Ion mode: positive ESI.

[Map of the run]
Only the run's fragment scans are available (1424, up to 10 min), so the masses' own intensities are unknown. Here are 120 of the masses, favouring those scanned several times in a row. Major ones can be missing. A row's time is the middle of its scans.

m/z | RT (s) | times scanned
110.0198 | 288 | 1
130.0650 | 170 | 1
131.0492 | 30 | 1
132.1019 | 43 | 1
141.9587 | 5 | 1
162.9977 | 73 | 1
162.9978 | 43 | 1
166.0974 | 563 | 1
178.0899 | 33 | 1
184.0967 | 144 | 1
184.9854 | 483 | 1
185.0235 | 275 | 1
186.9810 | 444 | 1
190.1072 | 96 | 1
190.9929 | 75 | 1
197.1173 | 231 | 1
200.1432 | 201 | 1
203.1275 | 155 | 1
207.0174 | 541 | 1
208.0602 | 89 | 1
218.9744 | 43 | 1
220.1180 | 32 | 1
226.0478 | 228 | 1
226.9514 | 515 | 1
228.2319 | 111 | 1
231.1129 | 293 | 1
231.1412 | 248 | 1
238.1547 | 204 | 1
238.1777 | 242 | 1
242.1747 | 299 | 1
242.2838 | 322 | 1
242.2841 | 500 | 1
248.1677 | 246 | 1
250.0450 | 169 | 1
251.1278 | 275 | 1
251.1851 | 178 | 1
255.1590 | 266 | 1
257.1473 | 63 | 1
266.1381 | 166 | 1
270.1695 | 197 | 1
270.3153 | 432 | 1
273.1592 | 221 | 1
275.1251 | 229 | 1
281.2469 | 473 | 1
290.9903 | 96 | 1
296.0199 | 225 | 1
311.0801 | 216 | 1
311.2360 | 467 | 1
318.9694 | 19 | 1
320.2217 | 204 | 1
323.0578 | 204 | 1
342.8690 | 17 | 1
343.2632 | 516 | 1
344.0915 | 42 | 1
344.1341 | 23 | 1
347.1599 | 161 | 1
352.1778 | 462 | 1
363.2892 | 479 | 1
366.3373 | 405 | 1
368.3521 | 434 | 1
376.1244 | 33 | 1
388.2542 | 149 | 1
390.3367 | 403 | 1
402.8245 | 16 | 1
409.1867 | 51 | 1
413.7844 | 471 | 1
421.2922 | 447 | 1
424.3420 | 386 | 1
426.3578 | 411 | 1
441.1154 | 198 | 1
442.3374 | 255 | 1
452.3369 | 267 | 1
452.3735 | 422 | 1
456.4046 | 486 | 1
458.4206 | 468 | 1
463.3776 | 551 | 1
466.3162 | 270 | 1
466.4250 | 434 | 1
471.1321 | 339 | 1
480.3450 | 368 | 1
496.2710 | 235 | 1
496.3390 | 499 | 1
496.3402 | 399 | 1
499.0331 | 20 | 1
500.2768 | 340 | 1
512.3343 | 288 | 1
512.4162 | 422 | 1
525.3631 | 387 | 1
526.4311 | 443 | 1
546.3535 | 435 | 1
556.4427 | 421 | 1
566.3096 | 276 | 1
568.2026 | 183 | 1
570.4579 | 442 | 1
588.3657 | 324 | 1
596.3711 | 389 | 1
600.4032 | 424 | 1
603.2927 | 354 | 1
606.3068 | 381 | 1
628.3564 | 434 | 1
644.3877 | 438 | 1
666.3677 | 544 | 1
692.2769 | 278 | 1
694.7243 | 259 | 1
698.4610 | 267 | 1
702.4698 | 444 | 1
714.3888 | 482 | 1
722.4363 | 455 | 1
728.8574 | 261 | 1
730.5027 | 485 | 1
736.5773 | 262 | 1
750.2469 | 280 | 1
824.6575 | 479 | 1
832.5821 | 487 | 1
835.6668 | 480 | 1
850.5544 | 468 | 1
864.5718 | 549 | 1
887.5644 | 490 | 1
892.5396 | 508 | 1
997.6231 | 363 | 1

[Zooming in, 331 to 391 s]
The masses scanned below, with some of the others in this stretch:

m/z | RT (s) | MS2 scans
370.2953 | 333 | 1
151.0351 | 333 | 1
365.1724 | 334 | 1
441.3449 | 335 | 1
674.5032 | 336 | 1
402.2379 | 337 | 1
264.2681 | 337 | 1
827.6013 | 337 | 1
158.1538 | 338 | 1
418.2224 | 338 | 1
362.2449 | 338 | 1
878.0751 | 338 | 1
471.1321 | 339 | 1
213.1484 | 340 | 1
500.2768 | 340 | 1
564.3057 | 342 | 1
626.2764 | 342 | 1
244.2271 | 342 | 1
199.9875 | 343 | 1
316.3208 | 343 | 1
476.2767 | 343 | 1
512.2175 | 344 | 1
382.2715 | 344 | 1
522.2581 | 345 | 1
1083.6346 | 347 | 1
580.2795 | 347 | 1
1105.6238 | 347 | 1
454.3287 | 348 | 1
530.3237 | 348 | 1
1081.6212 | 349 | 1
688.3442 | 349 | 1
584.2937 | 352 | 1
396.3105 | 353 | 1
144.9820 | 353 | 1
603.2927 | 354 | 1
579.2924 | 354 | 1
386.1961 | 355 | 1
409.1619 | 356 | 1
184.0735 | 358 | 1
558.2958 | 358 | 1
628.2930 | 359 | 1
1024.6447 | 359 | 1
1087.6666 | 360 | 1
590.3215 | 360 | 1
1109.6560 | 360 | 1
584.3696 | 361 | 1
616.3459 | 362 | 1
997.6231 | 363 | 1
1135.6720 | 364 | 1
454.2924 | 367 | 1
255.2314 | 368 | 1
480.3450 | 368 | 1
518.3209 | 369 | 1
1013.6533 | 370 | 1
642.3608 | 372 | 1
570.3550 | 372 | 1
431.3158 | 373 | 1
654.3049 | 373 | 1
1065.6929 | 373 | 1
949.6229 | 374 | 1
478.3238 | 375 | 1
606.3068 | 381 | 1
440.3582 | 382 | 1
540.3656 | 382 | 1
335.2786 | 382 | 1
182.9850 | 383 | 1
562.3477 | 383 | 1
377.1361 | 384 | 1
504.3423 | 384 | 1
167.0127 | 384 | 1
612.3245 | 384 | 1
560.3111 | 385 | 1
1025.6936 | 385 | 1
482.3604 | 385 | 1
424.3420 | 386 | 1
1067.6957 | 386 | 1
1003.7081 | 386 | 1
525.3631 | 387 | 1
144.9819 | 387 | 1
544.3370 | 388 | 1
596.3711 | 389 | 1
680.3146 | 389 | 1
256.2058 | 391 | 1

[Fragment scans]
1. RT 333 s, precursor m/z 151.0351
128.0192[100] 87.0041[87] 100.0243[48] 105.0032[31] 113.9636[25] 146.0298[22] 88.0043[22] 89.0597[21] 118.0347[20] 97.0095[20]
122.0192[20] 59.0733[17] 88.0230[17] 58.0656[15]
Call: Reads as magnesium adduct ion (MgC5H7N2O2+). Confidence 0.64.

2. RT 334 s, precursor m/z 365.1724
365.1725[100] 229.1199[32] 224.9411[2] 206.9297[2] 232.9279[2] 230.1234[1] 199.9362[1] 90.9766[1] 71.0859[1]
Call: Best ion formula, uncertain: C21H26NaO4+. This scan alone may not settle the call. Confidence 0.70.
Peaks:
229.1199 C13H18NaO2+ (loss of C8H8O2)
365.1725 C21H26NaO4+ (precursor)

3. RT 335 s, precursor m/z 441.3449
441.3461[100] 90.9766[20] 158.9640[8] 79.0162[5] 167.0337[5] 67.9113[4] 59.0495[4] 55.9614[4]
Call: Best ion formula, uncertain: C26H46N2NaO2+. Another ion of the same compound would help confirm this.

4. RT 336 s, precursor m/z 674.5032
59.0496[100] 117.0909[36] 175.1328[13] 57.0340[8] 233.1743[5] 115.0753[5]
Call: [M+NH4]+ of C33H68O12, probably PPG (11), CC(O)COC(C)COC(C)COC(C)COC(C)COC(C)COC(C)COC(C)COC(C)COC(C)COC(C)CO. Confidence 0.83. Class: Organooxygen compounds.
Peaks:
57.0340 C3H5O+
59.0496 C3H7O+
115.0753 C6H11O2+
117.0909 C6H13O2+
175.1328 C9H19O3+
233.1743 C12H25O4+
Structure candidates for C33H68O12 [M+NH4]+, most likely first:
PPG (11), CC(O)COC(C)COC(C)COC(C)COC(C)COC(C)COC(C)COC(C)COC(C)COC(C)COC(C)CO 0.83
something else 0.17

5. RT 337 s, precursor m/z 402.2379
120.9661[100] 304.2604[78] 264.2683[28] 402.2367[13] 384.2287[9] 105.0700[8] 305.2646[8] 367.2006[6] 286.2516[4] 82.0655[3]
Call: The ion is C18H38NNaO5P+.

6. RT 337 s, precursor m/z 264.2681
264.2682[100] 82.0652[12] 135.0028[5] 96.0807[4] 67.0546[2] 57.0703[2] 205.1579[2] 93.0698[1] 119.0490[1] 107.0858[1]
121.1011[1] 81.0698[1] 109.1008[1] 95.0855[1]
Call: Best ion formula, uncertain: C18H34N+. Confidence 0.76.
Peaks:
57.0703 C4H9+
67.0546 C5H7+ (loss of C13H27N)
81.0698 C6H9+ (loss of C12H25N)
82.0652 C5H8N+ (loss of C13H26)
93.0698 C7H9+ (loss of C11H25N)
95.0855 C7H11+ (loss of C11H23N)
96.0807 C6H10N+ (loss of C12H24)
107.0858 C8H11+ (loss of C10H23N)
109.1008 C8H13+ (loss of C10H21N)
121.1011 C9H13+ (loss of C9H21N)
264.2682 C18H34N+ (precursor)

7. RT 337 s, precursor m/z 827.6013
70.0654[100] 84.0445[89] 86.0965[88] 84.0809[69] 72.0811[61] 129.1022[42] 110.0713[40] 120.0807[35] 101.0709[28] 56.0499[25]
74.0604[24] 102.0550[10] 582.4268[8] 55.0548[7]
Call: Low-mass fragments fit 129.1022 C6H13N2O+, 120.0807 C8H10N+, 110.0713 C5H8N3+, 102.0550 C4H8NO2+, 101.0709 C4H9N2O+, 86.0965 C5H12N+, 84.0809 C5H10N+, 84.0445 C4H6NO+, 74.0604 C3H8NO+, 72.0811 C4H10N+, 70.0654 C4H8N+, 56.0499 C3H6N+, 55.0548 C4H7+. No formula scored well. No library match.

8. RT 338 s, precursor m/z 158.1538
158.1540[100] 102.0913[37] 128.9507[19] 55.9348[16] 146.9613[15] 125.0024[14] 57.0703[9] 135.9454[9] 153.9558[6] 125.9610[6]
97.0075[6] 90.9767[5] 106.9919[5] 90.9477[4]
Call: Ion C9H20NO+, likely [M+H]+ of C9H19NO; structure open.

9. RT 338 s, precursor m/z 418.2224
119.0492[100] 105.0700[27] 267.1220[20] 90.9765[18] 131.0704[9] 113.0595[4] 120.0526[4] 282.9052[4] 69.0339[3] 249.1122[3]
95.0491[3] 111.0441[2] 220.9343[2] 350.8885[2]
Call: Ion C23H32NO6+, likely [M+NH4]+ of C23H28O6; structure open. Confidence 0.82.
Peaks:
105.0700 C8H9+
113.0595 C6H9O2+
119.0492 C8H7O+
131.0704 C6H11O3+
267.1220 C14H19O5+ (loss of C9H13NO)

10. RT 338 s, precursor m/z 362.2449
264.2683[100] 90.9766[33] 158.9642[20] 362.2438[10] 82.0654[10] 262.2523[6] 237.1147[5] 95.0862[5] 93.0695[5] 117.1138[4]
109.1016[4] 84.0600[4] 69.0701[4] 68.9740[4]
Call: Likely the lipid SPBP 18:1;O2 (C18H38NO5P, [M+H-H2O]+). Confidence 0.78.
Peaks:
82.0654 C5H8N+
93.0695 C7H9+
95.0862 C7H11+
109.1016 C8H13+
262.2523 C18H32N+
264.2683 C18H34N+ (loss of H3PO4)
362.2438 C18H37NO4P+ (precursor)

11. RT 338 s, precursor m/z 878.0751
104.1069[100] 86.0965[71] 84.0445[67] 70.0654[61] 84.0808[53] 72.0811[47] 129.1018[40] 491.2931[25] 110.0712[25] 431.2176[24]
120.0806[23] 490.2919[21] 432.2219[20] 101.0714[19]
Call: Low-mass fragments fit 120.0806 C8H10N+, 110.0712 C5H8N3+, 104.1069 C5H14NO+, 101.0714 C4H9N2O+, 86.0965 C5H12N+, 84.0808 C5H10N+, 84.0445 C4H6NO+, 72.0811 C4H10N+, 70.0654 C4H8N+. No formula scored well. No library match.

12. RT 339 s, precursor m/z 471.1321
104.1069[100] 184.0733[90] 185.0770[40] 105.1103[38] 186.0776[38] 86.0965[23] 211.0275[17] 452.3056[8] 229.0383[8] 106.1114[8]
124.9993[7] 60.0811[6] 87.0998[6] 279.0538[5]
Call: Low-mass fragments fit 104.1069 C5H14NO+, 86.0965 C5H12N+, 60.0811 C3H10N+. No formula scored well. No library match.

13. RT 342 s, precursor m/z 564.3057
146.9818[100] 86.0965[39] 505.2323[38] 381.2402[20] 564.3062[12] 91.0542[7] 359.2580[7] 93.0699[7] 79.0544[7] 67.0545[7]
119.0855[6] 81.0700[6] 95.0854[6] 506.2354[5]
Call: Likely the lipid LPC 20:5 (C28H48NO7P, [M+Na]+). Confidence 0.81.
Peaks:
67.0545 C5H7+
79.0544 C6H7+
81.0700 C6H9+
86.0965 C5H12N+
91.0542 C7H7+
93.0699 C7H9+
95.0854 C7H11+
119.0855 C9H11+
146.9818 C2H5NaO4P+
359.2580 C23H35O3+
505.2323 C25H39NaO7P+ (loss of C3H9N)
564.3062 C28H48NNaO7P+ (precursor)

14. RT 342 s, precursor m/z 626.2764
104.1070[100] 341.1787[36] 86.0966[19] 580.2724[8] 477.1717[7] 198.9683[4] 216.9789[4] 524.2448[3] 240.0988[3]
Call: Low-mass fragments fit 104.1070 C5H14NO+, 86.0966 C5H12N+. No formula scored well. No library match.

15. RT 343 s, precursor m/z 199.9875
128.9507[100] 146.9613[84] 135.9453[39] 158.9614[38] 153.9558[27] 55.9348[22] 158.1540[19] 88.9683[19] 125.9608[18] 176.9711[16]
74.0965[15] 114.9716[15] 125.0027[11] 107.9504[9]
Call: Reads as inorganic or metal-containing ion. Confidence 0.80.

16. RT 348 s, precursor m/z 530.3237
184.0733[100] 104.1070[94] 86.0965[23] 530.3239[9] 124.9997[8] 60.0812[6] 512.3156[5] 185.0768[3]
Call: Lipid: LPC 19:4 (C27H48NO7P, [M+H]+). The chain is known only by its carbons and double bonds.
Peaks:
60.0812 C3H10N+
86.0965 C5H12N+
104.1070 C5H14NO+
124.9997 C2H6O4P+
184.0733 C5H15NO4P+
512.3156 C27H47NO6P+ (loss of H2O)
530.3239 C27H49NO7P+ (precursor)

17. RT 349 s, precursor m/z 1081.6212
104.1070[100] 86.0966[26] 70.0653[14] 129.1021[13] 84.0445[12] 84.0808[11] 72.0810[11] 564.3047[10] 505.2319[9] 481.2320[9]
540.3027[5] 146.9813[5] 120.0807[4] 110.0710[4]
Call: Comes out with scan 16, and the two masses fit one molecule, C27H48NO7P, as [M+H]+ there and [2M+Na]+ here. Tentatively the lipid LPC 19:4 (C27H48NO7P, [2M+Na]+). Another ion of the same compound would help confirm this. Confidence 0.78.
Peaks:
70.0653 C4H8N+
72.0810 C4H10N+
84.0445 C4H6NO+
84.0808 C5H10N+
86.0966 C5H12N+
104.1070 C5H14NO+
129.1021 C6H13N2O+
146.9813 C2H5NaO4P+

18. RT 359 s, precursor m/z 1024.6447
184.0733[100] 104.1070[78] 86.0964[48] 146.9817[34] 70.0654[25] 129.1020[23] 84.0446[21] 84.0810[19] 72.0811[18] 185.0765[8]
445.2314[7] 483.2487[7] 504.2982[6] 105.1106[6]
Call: Low-mass fragments fit 104.1070 C5H14NO+, 86.0964 C5H12N+, 84.0810 C5H10N+, 84.0446 C4H6NO+, 72.0811 C4H10N+, 70.0654 C4H8N+. No formula scored well. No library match.

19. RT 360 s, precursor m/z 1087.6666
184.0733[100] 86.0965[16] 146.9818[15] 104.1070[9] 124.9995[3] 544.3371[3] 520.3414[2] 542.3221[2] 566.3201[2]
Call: Tentatively the lipid LPC 20:4 (C28H50NO7P, [2M+H]+). Another ion of the same compound would help confirm this. Confidence 0.68.
Peaks:
86.0965 C5H12N+
104.1070 C5H14NO+
184.0733 C5H15NO4P+

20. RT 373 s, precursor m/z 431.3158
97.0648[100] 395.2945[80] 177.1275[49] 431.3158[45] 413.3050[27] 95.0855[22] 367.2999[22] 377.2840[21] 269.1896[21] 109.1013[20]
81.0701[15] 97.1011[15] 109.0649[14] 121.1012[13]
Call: Best structure, with high confidence: CC(CCCC(C)C1CCC2C3C(O)CC4=CC(=O)CCC4(C)C3CCC12C)C(=O)O (C27H42O4, [M+H]+). Confidence 0.95. Class: Steroids and steroid derivatives.
Peaks:
81.0701 C6H9+
95.0855 C7H11+
97.0648 C6H9O+
97.1011 C7H13+
109.0649 C7H9O+
109.1013 C8H13+
121.1012 C9H13+
177.1275 C12H17O+
269.1896 C19H25O+ (loss of C8H18O3)
367.2999 C26H39O+ (loss of CH2O2 + H2O)
377.2840 C27H37O+ (loss of 3 H2O)
395.2945 C27H39O2+ (loss of 2 H2O)
413.3050 C27H41O3+ (loss of H2O)
431.3158 C27H43O4+ (precursor)
Structure candidates for C27H42O4 [M+H]+, most likely first:
CC(CCCC(C)C1CCC2C3C(O)CC4=CC(=O)CCC4(C)C3CCC12C)C(=O)O 0.95
something else 0.05

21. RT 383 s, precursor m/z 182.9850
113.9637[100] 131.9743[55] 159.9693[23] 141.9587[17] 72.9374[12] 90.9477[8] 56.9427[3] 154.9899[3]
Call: Reads as inorganic or metal-containing ion. Confidence 0.80.

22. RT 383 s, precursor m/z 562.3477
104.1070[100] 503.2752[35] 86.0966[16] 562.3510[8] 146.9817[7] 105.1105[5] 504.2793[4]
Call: Tentatively the lipid LPC 18:0;O (C26H54NO8P, [M+Na]+). Confidence 0.89.
Peaks:
86.0966 C5H12N+
104.1070 C5H14NO+
146.9817 C2H5NaO4P+
503.2752 C23H45NaO8P+ (loss of C3H9N)
562.3510 C26H54NNaO8P+ (precursor)

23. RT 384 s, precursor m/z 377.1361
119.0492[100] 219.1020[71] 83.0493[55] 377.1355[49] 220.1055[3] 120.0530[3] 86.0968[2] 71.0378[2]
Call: Best ion formula, uncertain: C21H22NaO5+. Confidence 0.59. Class: Benzene and substituted derivatives.
Peaks:
83.0493 C5H7O+
119.0492 C8H7O+
219.1020 C13H15O3+ (loss of C8H7NaO2)
377.1355 C21H22NaO5+ (precursor)

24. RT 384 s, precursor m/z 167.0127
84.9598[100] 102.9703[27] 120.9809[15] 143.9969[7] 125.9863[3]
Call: Reads as inorganic or metal-containing ion. Confidence 0.80.

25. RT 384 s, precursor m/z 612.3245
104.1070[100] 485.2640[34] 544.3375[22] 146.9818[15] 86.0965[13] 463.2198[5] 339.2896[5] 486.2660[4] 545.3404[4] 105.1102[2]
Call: Low-mass fragments fit 104.1070 C5H14NO+, 86.0965 C5H12N+. No formula scored well. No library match.

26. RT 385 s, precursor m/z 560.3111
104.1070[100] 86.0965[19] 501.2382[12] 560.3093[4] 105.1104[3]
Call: Likely the lipid LPC 18:1 (C26H52NO7P, [M+K]+). Confidence 0.89.
Peaks:
86.0965 C5H12N+
104.1070 C5H14NO+
501.2382 C23H43KO7P+ (loss of C3H9N)
560.3093 C26H52KNO7P+ (precursor)

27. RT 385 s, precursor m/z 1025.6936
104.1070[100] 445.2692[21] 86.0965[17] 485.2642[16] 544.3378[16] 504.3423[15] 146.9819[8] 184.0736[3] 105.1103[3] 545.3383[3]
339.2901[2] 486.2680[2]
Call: Best ion formula, uncertain: C52H103N2O13P2+. Another ion of the same compound would help confirm this. Confidence 0.83.
Peaks:
86.0965 C5H12N+
104.1070 C5H14NO+

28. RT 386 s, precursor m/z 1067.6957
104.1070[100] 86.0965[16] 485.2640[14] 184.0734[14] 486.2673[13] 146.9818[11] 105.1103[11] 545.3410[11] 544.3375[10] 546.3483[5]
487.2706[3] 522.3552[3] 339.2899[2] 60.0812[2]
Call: Best ion formula, uncertain: C52H104N2NaO14P2+. What was isolated is the M+2 isotope of that ion. Confidence 0.84.

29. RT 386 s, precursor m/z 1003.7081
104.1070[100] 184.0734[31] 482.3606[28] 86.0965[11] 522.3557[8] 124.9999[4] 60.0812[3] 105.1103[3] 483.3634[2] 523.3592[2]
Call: Low-mass fragments fit 104.1070 C5H14NO+, 86.0965 C5H12N+. No formula scored well. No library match.

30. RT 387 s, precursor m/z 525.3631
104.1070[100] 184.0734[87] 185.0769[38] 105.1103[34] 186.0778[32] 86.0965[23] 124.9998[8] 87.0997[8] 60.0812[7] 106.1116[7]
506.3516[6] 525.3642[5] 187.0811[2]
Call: Low-mass fragments fit 104.1070 C5H14NO+, 86.0965 C5H12N+, 60.0812 C3H10N+. No formula scored well. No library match.

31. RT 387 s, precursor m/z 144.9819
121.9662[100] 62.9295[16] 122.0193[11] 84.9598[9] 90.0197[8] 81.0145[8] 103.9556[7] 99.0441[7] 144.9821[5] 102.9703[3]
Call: Reads as inorganic or metal-containing ion. Confidence 0.80.

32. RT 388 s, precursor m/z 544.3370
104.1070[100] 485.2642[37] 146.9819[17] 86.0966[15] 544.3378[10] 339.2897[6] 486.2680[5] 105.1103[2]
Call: Appears at about the same time as scan 26, and together they fit one molecule, C26H52NO7P, as [M+K]+ there and [M+Na]+ here. C26H52NO7P, seen as [M+Na]+: LPC 18:1. The chain is known only by its carbons and double bonds. Compound class: lysophosphatidylcholine.
Peaks:
86.0966 C5H12N+
104.1070 C5H14NO+
146.9819 C2H5NaO4P+
339.2897 C21H39O3+
485.2642 C23H43NaO7P+ (loss of C3H9N)
544.3378 C26H52NNaO7P+ (precursor)

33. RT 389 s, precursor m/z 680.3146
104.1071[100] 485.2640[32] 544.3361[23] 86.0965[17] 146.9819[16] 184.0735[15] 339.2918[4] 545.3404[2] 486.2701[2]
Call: Low-mass fragments fit 104.1071 C5H14NO+, 86.0965 C5H12N+. No formula scored well. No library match.

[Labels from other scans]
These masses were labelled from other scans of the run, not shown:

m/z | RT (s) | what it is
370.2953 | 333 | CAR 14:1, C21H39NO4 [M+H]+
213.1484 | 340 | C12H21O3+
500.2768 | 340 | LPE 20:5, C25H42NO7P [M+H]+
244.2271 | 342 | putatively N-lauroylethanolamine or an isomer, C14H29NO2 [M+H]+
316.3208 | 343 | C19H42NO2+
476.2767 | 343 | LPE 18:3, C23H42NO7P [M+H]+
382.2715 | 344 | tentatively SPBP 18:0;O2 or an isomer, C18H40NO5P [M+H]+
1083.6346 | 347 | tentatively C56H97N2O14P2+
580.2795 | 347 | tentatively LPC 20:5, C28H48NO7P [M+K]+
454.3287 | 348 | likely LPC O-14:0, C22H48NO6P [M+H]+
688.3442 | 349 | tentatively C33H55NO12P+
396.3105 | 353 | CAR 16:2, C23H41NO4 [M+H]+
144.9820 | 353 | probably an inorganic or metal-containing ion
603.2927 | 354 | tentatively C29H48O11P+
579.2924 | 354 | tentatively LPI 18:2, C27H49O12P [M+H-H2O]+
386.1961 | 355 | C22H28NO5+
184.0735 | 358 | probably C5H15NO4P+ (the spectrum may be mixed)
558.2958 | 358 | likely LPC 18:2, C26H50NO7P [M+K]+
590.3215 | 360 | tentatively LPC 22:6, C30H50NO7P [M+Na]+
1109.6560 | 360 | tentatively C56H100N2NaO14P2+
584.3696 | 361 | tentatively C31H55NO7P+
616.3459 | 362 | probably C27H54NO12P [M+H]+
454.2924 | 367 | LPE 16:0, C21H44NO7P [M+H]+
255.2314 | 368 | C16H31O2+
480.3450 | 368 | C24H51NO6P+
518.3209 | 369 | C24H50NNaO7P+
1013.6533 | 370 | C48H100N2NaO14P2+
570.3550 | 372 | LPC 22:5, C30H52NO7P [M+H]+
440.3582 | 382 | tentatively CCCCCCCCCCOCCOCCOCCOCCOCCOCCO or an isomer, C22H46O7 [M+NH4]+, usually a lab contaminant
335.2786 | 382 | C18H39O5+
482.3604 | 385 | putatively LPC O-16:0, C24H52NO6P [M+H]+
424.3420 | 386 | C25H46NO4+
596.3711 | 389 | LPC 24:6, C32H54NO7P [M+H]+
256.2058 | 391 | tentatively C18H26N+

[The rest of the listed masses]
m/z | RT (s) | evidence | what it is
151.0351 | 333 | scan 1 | probably a magnesium adduct ion
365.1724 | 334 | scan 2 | tentatively C21H26NaO4+
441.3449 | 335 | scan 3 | tentatively C26H46N2NaO2+
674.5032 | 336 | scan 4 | likely PPG (11), C33H68O12 [M+NH4]+, usually a lab contaminant
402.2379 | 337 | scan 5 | probably C18H38NNaO5P+
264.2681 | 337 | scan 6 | tentatively C18H34N+
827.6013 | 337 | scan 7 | unknown
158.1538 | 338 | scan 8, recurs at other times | probably C9H19NO [M+H]+ (perhaps background, or a peak's tail)
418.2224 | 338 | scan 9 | probably C23H28O6 [M+NH4]+
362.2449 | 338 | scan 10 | likely SPBP 18:1;O2, C18H38NO5P [M+H-H2O]+
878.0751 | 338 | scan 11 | unknown
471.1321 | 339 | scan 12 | unknown
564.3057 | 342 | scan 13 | likely LPC 20:5, C28H48NO7P [M+Na]+
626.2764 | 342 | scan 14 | unknown
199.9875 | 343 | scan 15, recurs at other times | probably an inorganic or metal-containing ion (perhaps background, or a peak's tail)
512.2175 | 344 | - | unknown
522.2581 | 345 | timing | probably [M+Na]+ of the molecule that gives 500.2768 (LPE 20:5)
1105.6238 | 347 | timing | probably [2M+Na]+ of the molecule that gives 580.2795 (tentatively LPC 20:5)
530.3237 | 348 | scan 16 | LPC 19:4, C27H48NO7P [M+H]+
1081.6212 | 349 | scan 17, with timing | probably [2M+Na]+ of the molecule that gives 530.3237 (LPC 19:4)
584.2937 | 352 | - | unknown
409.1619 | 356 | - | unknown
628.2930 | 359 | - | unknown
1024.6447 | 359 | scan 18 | unknown
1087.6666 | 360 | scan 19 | tentatively LPC 20:4, C28H50NO7P [2M+H]+
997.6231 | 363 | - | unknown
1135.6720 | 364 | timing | probably [2M+H]+ of the molecule that gives 590.3215 (tentatively LPC 22:6)
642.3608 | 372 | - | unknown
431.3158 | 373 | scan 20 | CC(CCCC(C)C1CCC2C3C(O)CC4=CC(=O)CCC4(C)C3CCC12C)C(=O)O, C27H42O4 [M+H]+
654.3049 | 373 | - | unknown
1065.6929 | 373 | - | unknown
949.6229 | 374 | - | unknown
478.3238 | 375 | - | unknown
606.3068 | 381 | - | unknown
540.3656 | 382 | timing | probably [M+H]+ of the molecule that gives 562.3477 (tentatively LPC 18:0;O)
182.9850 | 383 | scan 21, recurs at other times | probably an inorganic or metal-containing ion (perhaps background, or a peak's tail)
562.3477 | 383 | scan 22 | tentatively LPC 18:0;O, C26H54NO8P [M+Na]+
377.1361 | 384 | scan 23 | tentatively C21H22NaO5+
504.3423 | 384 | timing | probably [M+Na]+ of the molecule that gives 482.3604 (putatively LPC O-16:0)
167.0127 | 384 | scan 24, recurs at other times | probably an inorganic or metal-containing ion (perhaps background, or a peak's tail)
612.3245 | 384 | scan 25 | unknown
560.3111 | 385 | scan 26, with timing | probably [M+K]+ of the molecule that gives 544.3370 (putatively LPC 18:1)
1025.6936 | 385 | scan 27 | tentatively C52H103N2O13P2+
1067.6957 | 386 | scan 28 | perhaps an isotope peak of C52H104N2NaO14P2+
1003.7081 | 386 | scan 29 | unknown
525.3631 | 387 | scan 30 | unknown
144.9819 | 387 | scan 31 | probably an inorganic or metal-containing ion
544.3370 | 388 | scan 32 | putatively LPC 18:1, C26H52NO7P [M+Na]+
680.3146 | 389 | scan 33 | unknown

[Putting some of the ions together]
- At 340 s, 2 masses probably come from one molecule, LPE 20:5 (C25H42NO7P): 500.2768 [M+H]+ and 522.2581 [M+Na]+.
- At 347 s, 2 masses probably come from one molecule, tentatively LPC 20:5 (C28H48NO7P): 580.2795 [M+K]+ and 1105.6238 [2M+Na]+.
- At 348 s, 2 masses probably come from one molecule, LPC 19:4 (C27H48NO7P): 530.3237 [M+H]+ and 1081.6212 [2M+Na]+.
- At 360 s, 2 masses probably come from one molecule, tentatively LPC 22:6 (C30H50NO7P): 590.3215 [M+Na]+ and 1135.6720 [2M+H]+.
- At 383 s, 2 masses probably come from one molecule, tentatively LPC 18:0;O (C26H54NO8P): 562.3477 [M+Na]+ and 540.3656 [M+H]+.
- At 385 s, 2 masses probably come from one molecule, putatively LPC O-16:0 (C24H52NO6P): 482.3604 [M+H]+ and 504.3423 [M+Na]+.
- At 388 s, 2 masses probably come from one molecule, putatively LPC 18:1 (C26H52NO7P): 544.3370 [M+Na]+ and 560.3111 [M+K]+.